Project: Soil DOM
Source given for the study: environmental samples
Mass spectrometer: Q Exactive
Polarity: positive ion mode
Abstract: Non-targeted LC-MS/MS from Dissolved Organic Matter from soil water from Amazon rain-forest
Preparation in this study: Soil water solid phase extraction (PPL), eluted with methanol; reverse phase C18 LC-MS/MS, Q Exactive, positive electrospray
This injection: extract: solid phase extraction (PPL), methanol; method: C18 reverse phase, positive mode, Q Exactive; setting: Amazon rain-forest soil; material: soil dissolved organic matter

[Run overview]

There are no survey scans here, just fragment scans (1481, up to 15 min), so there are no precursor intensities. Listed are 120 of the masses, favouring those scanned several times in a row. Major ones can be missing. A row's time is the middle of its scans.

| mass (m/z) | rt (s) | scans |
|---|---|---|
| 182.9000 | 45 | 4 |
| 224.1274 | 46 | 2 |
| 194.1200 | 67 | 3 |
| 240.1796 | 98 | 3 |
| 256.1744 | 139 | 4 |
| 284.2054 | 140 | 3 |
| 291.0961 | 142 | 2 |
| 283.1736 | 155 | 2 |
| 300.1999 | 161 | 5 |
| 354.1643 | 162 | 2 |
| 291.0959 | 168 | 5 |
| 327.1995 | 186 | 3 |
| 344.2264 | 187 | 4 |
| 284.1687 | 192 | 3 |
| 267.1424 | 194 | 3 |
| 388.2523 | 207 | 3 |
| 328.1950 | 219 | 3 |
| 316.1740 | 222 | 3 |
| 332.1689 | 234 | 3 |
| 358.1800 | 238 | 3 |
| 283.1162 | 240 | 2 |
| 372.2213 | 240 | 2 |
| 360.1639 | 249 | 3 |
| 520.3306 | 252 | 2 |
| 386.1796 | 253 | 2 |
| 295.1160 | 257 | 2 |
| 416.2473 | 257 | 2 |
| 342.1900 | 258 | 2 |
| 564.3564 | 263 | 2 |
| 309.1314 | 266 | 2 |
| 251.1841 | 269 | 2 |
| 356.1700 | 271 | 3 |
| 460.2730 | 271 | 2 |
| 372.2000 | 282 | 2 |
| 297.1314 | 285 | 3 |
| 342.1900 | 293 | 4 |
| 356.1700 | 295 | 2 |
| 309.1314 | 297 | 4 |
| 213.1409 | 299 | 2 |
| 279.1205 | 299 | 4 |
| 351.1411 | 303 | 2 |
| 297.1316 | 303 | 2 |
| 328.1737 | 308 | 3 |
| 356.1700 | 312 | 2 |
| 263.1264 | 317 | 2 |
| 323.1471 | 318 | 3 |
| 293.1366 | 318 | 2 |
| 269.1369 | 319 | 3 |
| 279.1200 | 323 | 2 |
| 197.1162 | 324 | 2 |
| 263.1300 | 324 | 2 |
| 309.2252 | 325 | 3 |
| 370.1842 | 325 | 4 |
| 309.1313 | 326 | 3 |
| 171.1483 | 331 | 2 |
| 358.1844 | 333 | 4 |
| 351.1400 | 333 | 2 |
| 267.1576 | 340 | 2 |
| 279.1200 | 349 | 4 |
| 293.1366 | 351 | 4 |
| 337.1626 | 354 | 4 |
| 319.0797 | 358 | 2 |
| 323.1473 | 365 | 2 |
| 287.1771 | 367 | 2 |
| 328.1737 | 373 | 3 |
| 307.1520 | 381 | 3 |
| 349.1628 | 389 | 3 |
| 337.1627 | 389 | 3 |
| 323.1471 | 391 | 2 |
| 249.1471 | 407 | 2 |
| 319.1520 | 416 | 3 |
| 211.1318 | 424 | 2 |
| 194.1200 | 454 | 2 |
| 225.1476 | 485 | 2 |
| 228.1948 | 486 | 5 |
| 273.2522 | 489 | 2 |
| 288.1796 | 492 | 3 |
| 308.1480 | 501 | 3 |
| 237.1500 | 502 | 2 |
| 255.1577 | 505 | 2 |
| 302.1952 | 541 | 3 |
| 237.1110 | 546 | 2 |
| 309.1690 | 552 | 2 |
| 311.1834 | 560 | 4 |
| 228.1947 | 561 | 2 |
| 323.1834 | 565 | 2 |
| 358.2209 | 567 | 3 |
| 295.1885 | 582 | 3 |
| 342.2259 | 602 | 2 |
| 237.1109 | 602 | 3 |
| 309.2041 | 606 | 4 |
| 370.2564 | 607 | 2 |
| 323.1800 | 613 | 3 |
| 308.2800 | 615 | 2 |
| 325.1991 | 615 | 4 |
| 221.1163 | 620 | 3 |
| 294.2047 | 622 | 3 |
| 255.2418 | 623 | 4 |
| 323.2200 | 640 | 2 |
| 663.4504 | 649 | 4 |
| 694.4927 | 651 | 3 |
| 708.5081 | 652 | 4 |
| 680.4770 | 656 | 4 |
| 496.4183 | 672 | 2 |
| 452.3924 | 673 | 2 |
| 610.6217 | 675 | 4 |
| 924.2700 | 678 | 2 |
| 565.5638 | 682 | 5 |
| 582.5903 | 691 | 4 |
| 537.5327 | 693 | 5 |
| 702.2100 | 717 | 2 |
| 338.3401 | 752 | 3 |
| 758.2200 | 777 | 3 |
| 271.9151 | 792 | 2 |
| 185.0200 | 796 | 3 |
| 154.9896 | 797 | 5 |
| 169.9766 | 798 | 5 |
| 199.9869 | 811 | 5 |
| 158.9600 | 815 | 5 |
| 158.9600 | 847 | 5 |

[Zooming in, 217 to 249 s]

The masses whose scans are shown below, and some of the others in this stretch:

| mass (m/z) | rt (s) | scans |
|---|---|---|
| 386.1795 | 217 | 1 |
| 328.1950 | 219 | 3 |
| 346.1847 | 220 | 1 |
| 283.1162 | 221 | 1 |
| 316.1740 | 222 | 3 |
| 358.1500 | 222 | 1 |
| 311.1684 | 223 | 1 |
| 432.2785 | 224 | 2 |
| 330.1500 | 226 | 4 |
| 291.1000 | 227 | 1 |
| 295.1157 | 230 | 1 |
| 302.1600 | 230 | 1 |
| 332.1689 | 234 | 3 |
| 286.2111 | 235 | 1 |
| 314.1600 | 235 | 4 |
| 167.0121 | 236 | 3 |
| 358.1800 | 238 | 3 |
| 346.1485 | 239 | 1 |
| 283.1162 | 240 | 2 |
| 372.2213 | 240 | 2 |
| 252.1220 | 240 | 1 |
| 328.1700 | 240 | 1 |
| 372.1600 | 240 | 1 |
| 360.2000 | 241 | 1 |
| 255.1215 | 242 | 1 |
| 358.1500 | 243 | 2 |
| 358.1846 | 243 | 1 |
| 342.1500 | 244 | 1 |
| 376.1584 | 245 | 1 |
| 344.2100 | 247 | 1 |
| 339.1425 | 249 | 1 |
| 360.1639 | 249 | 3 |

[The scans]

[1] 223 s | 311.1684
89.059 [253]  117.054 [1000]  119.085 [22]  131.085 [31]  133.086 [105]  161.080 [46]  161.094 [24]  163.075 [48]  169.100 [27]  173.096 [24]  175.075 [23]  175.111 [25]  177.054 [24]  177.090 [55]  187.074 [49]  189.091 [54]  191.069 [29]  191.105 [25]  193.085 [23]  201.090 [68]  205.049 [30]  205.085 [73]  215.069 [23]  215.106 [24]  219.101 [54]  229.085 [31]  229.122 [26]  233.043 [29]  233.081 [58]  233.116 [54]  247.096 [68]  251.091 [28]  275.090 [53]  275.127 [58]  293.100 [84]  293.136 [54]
[M+H]+ of C13H26O8; a weak lead is COC(=O)COCCOCCOCCOCCOCCO or something close to it. (p = 0.51).
Possible structures for C13H26O8 [M+H]+ (probability): COC(=O)COCCOCCOCCOCCOCCO (20%); not listed (80%)
Peaks: 89.059 C4H9O2+; 117.054 C5H9O3+; 133.086 C6H13O3+; 161.080 C7H13O4+; 163.075 C10H11O2+; 177.090 C11H13O2+

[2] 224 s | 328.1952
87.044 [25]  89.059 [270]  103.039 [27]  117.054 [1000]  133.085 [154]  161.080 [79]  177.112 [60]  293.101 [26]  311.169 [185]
Comes out with scan 1, and the two masses fit one molecule, C13H26O8, as [M+H]+ there and [M+NH4]+ here. [M+NH4]+ of C13H26O8, probably COC(=O)COCCOCCOCCOCCOCCO. (p = 0.73). Class: Carboxylic acids and derivatives.
Possible structures for C13H26O8 [M+NH4]+ (probability): COC(=O)COCCOCCOCCOCCOCCO (73%); not listed (27%)
Peaks: 89.059 C4H9O2+; 117.054 C5H9O3+; 133.085 C6H13O3+; 161.080 C7H13O4+; 177.112 C8H17O4+; 311.169 C13H27O8+ (loss of NH3)

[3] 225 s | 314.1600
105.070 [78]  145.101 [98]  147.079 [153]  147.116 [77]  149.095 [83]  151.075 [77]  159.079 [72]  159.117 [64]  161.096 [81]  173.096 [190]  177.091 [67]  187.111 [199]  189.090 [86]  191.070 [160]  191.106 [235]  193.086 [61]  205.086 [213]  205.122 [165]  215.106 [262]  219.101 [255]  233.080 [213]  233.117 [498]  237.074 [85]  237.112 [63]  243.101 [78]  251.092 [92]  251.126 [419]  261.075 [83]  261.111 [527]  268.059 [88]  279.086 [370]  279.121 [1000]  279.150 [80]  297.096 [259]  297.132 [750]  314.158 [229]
C15H24NO6+; most likely C15H20O6 as [M+NH4]+. No structure assigned. (p = 0.98).
Peaks: 105.070 C8H9+; 145.101 C11H13+; 147.079 C10H11O+; 147.116 C11H15+; 149.095 C10H13O+; 151.075 C9H11O2+; 159.079 C11H11O+; 159.117 C12H15+; 161.096 C11H13O+; 173.096 C12H13O+; 177.091 C11H13O2+; 187.111 C13H15O+; 189.090 C12H13O2+; 191.106 C12H15O2+; 193.086 C11H13O3+; 205.086 C12H13O3+; 205.122 C13H17O2+; 215.106 C14H15O2+; 219.101 C13H15O3+; 233.080 C13H13O4+; 233.117 C14H17O3+; 237.074 C12H13O5+; 237.112 C13H17O4+ (loss of C2H7NO2); 243.101 C15H15O3+; 251.126 C14H19O4+ (loss of CH5NO2); 261.111 C15H17O4+ (loss of 2 H2O + NH3); 279.121 C15H19O5+ (loss of H2O + NH3); 297.132 C15H21O6+ (loss of NH3); 314.158 C15H24NO6+ (precursor)

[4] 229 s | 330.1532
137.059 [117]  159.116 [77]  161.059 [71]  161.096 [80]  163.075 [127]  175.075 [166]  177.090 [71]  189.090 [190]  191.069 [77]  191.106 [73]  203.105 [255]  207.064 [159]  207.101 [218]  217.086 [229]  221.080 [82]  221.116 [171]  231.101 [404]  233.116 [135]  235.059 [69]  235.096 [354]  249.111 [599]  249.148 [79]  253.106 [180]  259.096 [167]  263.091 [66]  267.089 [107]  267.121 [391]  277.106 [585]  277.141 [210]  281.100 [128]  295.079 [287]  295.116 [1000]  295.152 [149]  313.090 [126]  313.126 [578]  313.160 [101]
C15H24NO7+; most likely C15H20O7 as [M+NH4]+. No structure assigned. (p = 0.97).
Peaks: 137.059 C8H9O2+; 159.116 C12H15+; 161.059 C10H9O2+; 161.096 C11H13O+; 163.075 C10H11O2+; 175.075 C11H11O2+; 177.090 C11H13O2+; 189.090 C12H13O2+; 191.106 C12H15O2+; 203.105 C13H15O2+; 207.101 C12H15O3+; 217.086 C13H13O3+; 221.080 C12H13O4+; 221.116 C13H17O3+; 231.101 C14H15O3+; 233.116 C14H17O3+; 235.059 C12H11O5+; 235.096 C13H15O4+; 249.111 C14H17O4+; 253.106 C13H17O5+ (loss of C2H7NO2); 259.096 C15H15O4+; 267.121 C14H19O5+ (loss of CH5NO2); 277.106 C15H17O5+ (loss of 2 H2O + NH3); 281.100 C14H17O6+; 295.116 C15H19O6+ (loss of H2O + NH3); 313.126 C15H21O7+ (loss of NH3)

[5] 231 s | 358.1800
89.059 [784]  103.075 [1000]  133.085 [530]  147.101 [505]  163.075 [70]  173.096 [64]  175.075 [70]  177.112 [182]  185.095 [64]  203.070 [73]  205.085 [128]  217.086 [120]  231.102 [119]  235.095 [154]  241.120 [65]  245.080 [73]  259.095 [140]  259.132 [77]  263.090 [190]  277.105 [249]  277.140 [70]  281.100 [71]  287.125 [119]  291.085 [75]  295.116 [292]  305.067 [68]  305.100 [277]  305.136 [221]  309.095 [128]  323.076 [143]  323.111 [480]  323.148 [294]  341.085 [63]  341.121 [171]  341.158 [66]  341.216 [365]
Small ions: 147.101 C7H15O3+, 133.085 C6H13O3+, 103.075 C5H11O2+, 89.059 C4H9O2+. Commonly read as 133.085 (polyethylene glycol unit), 89.059 (polyethylene glycol unit), though other structures fit. Formula: undetermined. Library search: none.

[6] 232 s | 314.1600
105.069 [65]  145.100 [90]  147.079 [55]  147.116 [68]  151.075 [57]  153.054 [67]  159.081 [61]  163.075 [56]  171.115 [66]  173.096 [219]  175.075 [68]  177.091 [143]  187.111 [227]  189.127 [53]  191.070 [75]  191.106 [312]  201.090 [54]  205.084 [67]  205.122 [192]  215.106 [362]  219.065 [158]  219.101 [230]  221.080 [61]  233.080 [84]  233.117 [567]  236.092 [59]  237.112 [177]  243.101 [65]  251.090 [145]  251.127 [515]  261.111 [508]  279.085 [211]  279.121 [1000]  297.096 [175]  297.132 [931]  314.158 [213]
C15H24NO6+; most likely C15H20O6 as [M+NH4]+. No structure assigned. (p = 0.98).
Peaks: 105.069 C8H9+; 145.100 C11H13+; 147.079 C10H11O+; 147.116 C11H15+; 151.075 C9H11O2+; 153.054 C8H9O3+; 163.075 C10H11O2+; 171.115 C13H15+; 173.096 C12H13O+; 177.091 C11H13O2+; 187.111 C13H15O+; 189.127 C13H17O+; 191.106 C12H15O2+; 201.090 C13H13O2+; 205.084 C12H13O3+; 205.122 C13H17O2+; 215.106 C14H15O2+; 219.101 C13H15O3+; 221.080 C12H13O4+; 233.080 C13H13O4+; 233.117 C14H17O3+; 236.092 C12H14NO4+; 243.101 C15H15O3+; 251.090 C13H15O5+; 251.127 C14H19O4+ (loss of CH5NO2); 261.111 C15H17O4+ (loss of 2 H2O + NH3); 279.121 C15H19O5+ (loss of H2O + NH3); 297.132 C15H21O6+ (loss of NH3); 314.158 C15H24NO6+ (precursor)

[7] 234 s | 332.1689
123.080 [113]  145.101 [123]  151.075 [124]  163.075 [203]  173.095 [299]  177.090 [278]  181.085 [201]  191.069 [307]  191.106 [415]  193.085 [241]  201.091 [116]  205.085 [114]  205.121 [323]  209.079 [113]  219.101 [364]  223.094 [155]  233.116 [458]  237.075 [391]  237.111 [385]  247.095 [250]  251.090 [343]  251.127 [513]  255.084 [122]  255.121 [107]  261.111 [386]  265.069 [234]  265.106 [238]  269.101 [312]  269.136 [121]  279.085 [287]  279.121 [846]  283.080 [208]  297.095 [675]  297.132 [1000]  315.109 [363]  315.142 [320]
C15H26NO7+; most likely C15H22O7 as [M+NH4]+. No structure assigned. (p = 0.98).
Peaks: 123.080 C8H11O+; 145.101 C11H13+; 151.075 C9H11O2+; 163.075 C10H11O2+; 173.095 C12H13O+; 177.090 C11H13O2+; 181.085 C10H13O3+; 191.106 C12H15O2+; 205.085 C12H13O3+; 205.121 C13H17O2+; 219.101 C13H15O3+; 233.116 C14H17O3+; 237.075 C12H13O5+; 237.111 C13H17O4+; 247.095 C14H15O4+; 251.090 C13H15O5+; 251.127 C14H19O4+; 255.084 C12H15O6+; 255.121 C13H19O5+ (loss of C2H7NO2); 261.111 C15H17O4+; 265.106 C14H17O5+; 269.101 C13H17O6+; 279.121 C15H19O5+ (loss of 2 H2O + NH3); 297.132 C15H21O6+ (loss of H2O + NH3); 315.142 C15H23O7+ (loss of NH3)

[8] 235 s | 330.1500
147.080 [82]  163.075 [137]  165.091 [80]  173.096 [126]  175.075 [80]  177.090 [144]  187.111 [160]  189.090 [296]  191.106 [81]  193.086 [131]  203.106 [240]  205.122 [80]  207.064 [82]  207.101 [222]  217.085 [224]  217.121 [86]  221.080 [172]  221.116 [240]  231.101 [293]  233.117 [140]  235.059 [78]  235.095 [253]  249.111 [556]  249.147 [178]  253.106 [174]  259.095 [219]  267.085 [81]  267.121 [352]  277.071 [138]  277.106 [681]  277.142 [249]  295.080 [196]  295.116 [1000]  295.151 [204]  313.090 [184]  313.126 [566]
Formula: undetermined. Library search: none.

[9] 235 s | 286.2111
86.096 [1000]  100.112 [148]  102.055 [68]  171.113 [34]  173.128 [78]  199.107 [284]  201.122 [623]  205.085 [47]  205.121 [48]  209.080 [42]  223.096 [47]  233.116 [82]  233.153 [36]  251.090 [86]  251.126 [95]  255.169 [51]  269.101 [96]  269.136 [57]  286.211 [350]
C14H28N3O3+; most likely C14H27N3O3 as [M+H]+. No structure assigned. (p = 0.71).
Peaks: 86.096 C5H12N+; 100.112 C6H14N+; 102.055 C4H8NO2+; 173.128 C8H17N2O2+; 199.107 C9H15N2O3+ (loss of C5H13N); 201.122 C9H17N2O3+ (loss of C5H11N); 255.169 C13H23N2O3+ (loss of CH5N); 286.211 C14H28N3O3+ (precursor)

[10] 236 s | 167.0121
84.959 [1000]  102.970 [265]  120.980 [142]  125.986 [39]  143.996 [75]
Likely inorganic or metal-containing ion. (p = 0.80)

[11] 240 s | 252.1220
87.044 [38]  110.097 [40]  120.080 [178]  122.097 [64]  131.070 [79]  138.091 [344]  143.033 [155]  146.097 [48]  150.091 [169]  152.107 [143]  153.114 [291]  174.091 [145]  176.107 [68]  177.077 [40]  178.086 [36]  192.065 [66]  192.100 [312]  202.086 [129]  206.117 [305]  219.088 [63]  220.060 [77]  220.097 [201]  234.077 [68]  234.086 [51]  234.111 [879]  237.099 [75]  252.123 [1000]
The ion is C13H18NO4+. (p = 0.98).
Peaks: 87.044 C4H7O2+; 110.097 C7H12N+; 120.080 C8H10N+; 122.097 C8H12N+; 131.070 C6H11O3+; 138.091 C8H12NO+; 143.033 C6H7O4+; 146.097 C10H12N+; 150.091 C9H12NO+; 152.107 C9H14NO+; 174.091 C11H12NO+ (loss of C2H6O3); 178.086 C10H12NO2+ (loss of C3H6O2); 192.065 C10H10NO3+ (loss of C3H8O); 202.086 C12H12NO2+; 206.117 C12H16NO2+ (loss of CH2O2); 220.097 C12H14NO3+ (loss of CH4O); 234.111 C13H16NO3+ (loss of H2O); 252.123 C13H18NO4+ (precursor)

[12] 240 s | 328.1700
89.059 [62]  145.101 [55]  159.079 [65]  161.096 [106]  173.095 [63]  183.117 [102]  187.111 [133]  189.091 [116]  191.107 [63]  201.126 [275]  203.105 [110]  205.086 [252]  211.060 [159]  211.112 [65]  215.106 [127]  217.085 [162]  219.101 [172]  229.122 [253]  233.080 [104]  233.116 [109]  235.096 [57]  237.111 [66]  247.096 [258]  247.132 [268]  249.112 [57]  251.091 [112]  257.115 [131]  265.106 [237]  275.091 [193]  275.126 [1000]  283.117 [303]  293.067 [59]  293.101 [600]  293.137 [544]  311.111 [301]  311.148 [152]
Small ions: 145.101 C11H13+, 89.059 C4H9O2+. Formula: undetermined. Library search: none.

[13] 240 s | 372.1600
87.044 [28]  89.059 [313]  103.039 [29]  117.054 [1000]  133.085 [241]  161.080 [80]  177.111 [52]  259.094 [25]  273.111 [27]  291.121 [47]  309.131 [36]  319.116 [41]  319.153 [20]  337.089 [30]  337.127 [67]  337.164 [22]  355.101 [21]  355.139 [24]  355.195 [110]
Small ions: 161.080 C7H13O4+, 133.085 C6H13O3+, 117.054 C5H9O3+, 89.059 C4H9O2+. Commonly read as 133.085 (polyethylene glycol unit), 89.059 (polyethylene glycol unit), though other structures fit. Formula: undetermined. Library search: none.

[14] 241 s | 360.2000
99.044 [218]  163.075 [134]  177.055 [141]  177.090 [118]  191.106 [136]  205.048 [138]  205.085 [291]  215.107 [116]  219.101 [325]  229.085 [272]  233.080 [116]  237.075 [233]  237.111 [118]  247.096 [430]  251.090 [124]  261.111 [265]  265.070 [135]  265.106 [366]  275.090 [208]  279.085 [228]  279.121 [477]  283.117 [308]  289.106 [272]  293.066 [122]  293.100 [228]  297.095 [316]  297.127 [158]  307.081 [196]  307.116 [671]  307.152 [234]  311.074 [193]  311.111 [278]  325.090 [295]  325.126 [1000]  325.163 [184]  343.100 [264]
Best ion formula, uncertain: C17H30NO7+. Much of the strong signal is not assigned to this ion.

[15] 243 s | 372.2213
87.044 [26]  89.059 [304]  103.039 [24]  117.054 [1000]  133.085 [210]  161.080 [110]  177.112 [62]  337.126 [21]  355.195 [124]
[M+NH4]+ of C15H30O9, probably COC(=O)COCCOCCOCCOCCOCCOCCO. (p = 0.73). Class: Carboxylic acids and derivatives.
Possible structures for C15H30O9 [M+NH4]+ (probability): COC(=O)COCCOCCOCCOCCOCCOCCO (73%); O=C(O)CCOCCOCCOCCOCCOCCOCCO (5%); not listed (22%)
Peaks: 89.059 C4H9O2+; 117.054 C5H9O3+; 133.085 C6H13O3+; 161.080 C7H13O4+; 177.112 C8H17O4+; 355.195 C15H31O9+ (loss of NH3)

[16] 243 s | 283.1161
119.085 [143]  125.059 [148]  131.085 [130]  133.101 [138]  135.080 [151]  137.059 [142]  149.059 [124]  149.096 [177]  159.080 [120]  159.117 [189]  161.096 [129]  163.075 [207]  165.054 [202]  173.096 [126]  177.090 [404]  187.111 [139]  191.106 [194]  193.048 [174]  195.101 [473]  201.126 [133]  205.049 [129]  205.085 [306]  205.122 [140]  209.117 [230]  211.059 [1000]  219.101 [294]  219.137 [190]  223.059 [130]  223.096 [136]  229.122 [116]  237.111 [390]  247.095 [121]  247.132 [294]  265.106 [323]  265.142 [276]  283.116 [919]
The ion is C14H19O6+. (p = 0.99).
Peaks: 119.085 C9H11+; 125.059 C7H9O2+; 131.085 C10H11+; 133.101 C10H13+; 135.080 C9H11O+; 137.059 C8H9O2+; 149.059 C9H9O2+; 149.096 C10H13O+; 159.080 C11H11O+; 159.117 C12H15+; 161.096 C11H13O+; 163.075 C10H11O2+; 165.054 C9H9O3+; 173.096 C12H13O+; 177.090 C11H13O2+; 187.111 C13H15O+ (loss of CH4O5); 191.106 C12H15O2+ (loss of C2H4O4); 193.048 C10H9O4+ (loss of C4H10O2); 195.101 C11H15O3+ (loss of C3H4O3); 205.049 C11H9O4+; 205.085 C12H13O3+ (loss of C2H6O3); 205.122 C13H17O2+ (loss of CH2O4); 209.117 C12H17O3+ (loss of C2H2O3); 211.059 C10H11O5+ (loss of C4H8O); 219.101 C13H15O3+ (loss of CH2O2 + H2O); 223.059 C11H11O5+ (loss of C3H8O); 223.096 C12H15O4+ (loss of C2H4O2); 237.111 C13H17O4+ (loss of CH2O2); 247.095 C14H15O4+ (loss of 2 H2O); 265.106 C14H17O5+ (loss of H2O); 283.116 C14H19O6+ (precursor)

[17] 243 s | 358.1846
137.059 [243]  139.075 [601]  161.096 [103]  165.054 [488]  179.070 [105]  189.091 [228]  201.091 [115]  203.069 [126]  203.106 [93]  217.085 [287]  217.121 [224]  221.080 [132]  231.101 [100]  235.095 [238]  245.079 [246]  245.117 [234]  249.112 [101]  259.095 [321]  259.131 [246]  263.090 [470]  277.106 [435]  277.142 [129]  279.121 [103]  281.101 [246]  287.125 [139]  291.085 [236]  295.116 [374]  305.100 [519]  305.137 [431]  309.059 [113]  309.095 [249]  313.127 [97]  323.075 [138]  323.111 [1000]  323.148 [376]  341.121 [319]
C17H28NO7+; most likely C17H24O7 as [M+NH4]+. No structure assigned. (p = 0.91).
Peaks: 137.059 C8H9O2+; 139.075 C8H11O2+; 161.096 C11H13O+; 165.054 C9H9O3+; 179.070 C10H11O3+; 189.091 C12H13O2+; 217.121 C14H17O2+; 231.101 C14H15O3+; 245.079 C14H13O4+; 245.117 C15H17O3+; 249.112 C14H17O4+; 259.095 C15H15O4+; 259.131 C16H19O3+; 263.090 C14H15O5+; 277.106 C15H17O5+; 277.142 C16H21O4+; 279.121 C15H19O5+; 281.101 C14H17O6+; 295.116 C15H19O6+; 305.137 C17H21O5+ (loss of 2 H2O + NH3); 313.127 C15H21O7+ (loss of C2H7N); 323.148 C17H23O6+ (loss of H2O + NH3)

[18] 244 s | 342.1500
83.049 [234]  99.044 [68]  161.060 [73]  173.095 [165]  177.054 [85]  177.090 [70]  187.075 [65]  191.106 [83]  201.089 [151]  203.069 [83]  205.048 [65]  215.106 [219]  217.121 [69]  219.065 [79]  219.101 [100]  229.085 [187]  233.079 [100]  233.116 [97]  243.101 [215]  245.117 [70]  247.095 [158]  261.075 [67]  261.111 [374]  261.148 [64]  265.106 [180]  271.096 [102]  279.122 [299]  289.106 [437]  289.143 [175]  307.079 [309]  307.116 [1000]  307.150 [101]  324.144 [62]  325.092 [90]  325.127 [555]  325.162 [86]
Reads as calcium adduct ion (CaC16H29NO2Cl+). (p = 0.54)

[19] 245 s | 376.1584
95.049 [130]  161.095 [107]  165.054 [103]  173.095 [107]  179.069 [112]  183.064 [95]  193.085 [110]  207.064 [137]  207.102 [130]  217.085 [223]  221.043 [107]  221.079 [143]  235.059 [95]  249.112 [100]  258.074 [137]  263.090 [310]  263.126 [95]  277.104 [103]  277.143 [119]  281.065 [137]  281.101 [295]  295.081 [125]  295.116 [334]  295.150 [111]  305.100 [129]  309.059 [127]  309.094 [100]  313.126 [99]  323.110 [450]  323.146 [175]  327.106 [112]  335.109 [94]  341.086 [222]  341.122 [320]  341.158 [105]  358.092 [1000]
Best ion formula, uncertain: C16H26NO9+. (p = 0.65).
Peaks: 95.049 C6H7O+; 161.095 C11H13O+; 165.054 C9H9O3+; 173.095 C12H13O+; 179.069 C10H11O3+; 183.064 C9H11O4+; 193.085 C11H13O3+; 217.085 C13H13O3+; 249.112 C14H17O4+; 263.090 C14H15O5+; 263.126 C15H19O4+; 281.065 C13H13O7+; 281.101 C14H17O6+; 295.116 C15H19O6+; 305.100 C16H17O6+; 313.126 C15H21O7+ (loss of CH5NO2); 323.110 C16H19O7+ (loss of 2 H2O + NH3); 327.106 C15H19O8+; 341.122 C16H21O8+ (loss of H2O + NH3)

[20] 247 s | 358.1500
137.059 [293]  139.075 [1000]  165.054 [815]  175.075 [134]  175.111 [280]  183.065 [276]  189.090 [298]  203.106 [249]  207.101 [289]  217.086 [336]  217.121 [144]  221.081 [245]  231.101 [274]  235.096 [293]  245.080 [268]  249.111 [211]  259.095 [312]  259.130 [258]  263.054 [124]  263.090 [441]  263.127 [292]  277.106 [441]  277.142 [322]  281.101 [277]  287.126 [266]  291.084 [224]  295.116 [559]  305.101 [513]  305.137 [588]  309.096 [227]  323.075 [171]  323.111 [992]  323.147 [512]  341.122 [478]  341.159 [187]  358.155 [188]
C16H24NO8+; most likely C16H20O8 as [M+NH4]+. No structure assigned. (p = 0.95).
Peaks: 137.059 C8H9O2+; 139.075 C8H11O2+; 165.054 C9H9O3+; 175.075 C11H11O2+; 175.111 C12H15O+; 183.065 C9H11O4+; 189.090 C12H13O2+; 203.106 C13H15O2+; 207.101 C12H15O3+; 217.086 C13H13O3+; 217.121 C14H17O2+; 221.081 C12H13O4+; 231.101 C14H15O3+; 235.096 C13H15O4+; 245.080 C14H13O4+; 249.111 C14H17O4+; 259.095 C15H15O4+; 263.054 C13H11O6+; 263.090 C14H15O5+; 263.127 C15H19O4+ (loss of CH5NO4); 277.106 C15H17O5+; 281.101 C14H17O6+ (loss of C2H7NO2); 291.084 C15H15O6+; 295.116 C15H19O6+ (loss of CH5NO2); 305.101 C16H17O6+ (loss of 2 H2O + NH3); 309.096 C15H17O7+; 323.111 C16H19O7+ (loss of H2O + NH3); 341.122 C16H21O8+ (loss of NH3)

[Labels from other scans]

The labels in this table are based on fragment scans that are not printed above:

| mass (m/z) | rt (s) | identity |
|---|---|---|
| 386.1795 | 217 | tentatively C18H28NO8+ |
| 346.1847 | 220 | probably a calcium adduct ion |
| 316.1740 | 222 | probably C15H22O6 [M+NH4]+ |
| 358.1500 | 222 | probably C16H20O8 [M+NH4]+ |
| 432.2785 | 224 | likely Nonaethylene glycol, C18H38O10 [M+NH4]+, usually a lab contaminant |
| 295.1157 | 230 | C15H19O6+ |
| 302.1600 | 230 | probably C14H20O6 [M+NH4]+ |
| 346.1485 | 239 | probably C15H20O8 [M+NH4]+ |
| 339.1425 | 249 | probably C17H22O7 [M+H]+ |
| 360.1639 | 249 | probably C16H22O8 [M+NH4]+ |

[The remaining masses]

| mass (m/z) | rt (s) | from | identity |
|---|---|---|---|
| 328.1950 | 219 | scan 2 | likely COC(=O)COCCOCCOCCOCCOCCO, C13H26O8 [M+NH4]+, usually a lab contaminant |
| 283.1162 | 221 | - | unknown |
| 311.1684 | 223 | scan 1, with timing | probably [M+H]+ of the molecule that gives 328.1950 (likely COC(=O)COCCOCCOCCOCCOCCO), usually a lab contaminant |
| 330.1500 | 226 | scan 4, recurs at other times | probably C15H20O7 [M+NH4]+ (perhaps background, or a peak's tail) |
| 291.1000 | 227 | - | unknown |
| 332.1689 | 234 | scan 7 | probably C15H22O7 [M+NH4]+ |
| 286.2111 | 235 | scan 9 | probably C14H27N3O3 [M+H]+ |
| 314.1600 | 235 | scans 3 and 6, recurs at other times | probably C15H20O6 [M+NH4]+ (perhaps background, or a peak's tail) |
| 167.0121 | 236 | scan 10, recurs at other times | probably an inorganic or metal-containing ion (perhaps background, or a peak's tail) |
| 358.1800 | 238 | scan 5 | unknown |
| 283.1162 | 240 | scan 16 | C14H19O6+ |
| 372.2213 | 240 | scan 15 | likely COC(=O)COCCOCCOCCOCCOCCOCCO, C15H30O9 [M+NH4]+, usually a lab contaminant |
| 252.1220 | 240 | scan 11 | C13H18NO4+ |
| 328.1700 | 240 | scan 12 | unknown |
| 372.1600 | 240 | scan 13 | unknown |
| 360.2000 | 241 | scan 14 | tentatively C17H30NO7+ (the spectrum may be mixed) |
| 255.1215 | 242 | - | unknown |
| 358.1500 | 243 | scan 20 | probably C16H20O8 [M+NH4]+ |
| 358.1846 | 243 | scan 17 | probably C17H24O7 [M+NH4]+ |
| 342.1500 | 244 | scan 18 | probably a calcium adduct ion |
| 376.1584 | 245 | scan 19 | tentatively C16H26NO9+ |
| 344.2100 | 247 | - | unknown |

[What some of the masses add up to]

- At 219 s, 2 masses probably come from one molecule, likely COC(=O)COCCOCCOCCOCCOCCO (C13H26O8), usually a lab contaminant: 328.1950 [M+NH4]+ and 311.1684 [M+H]+.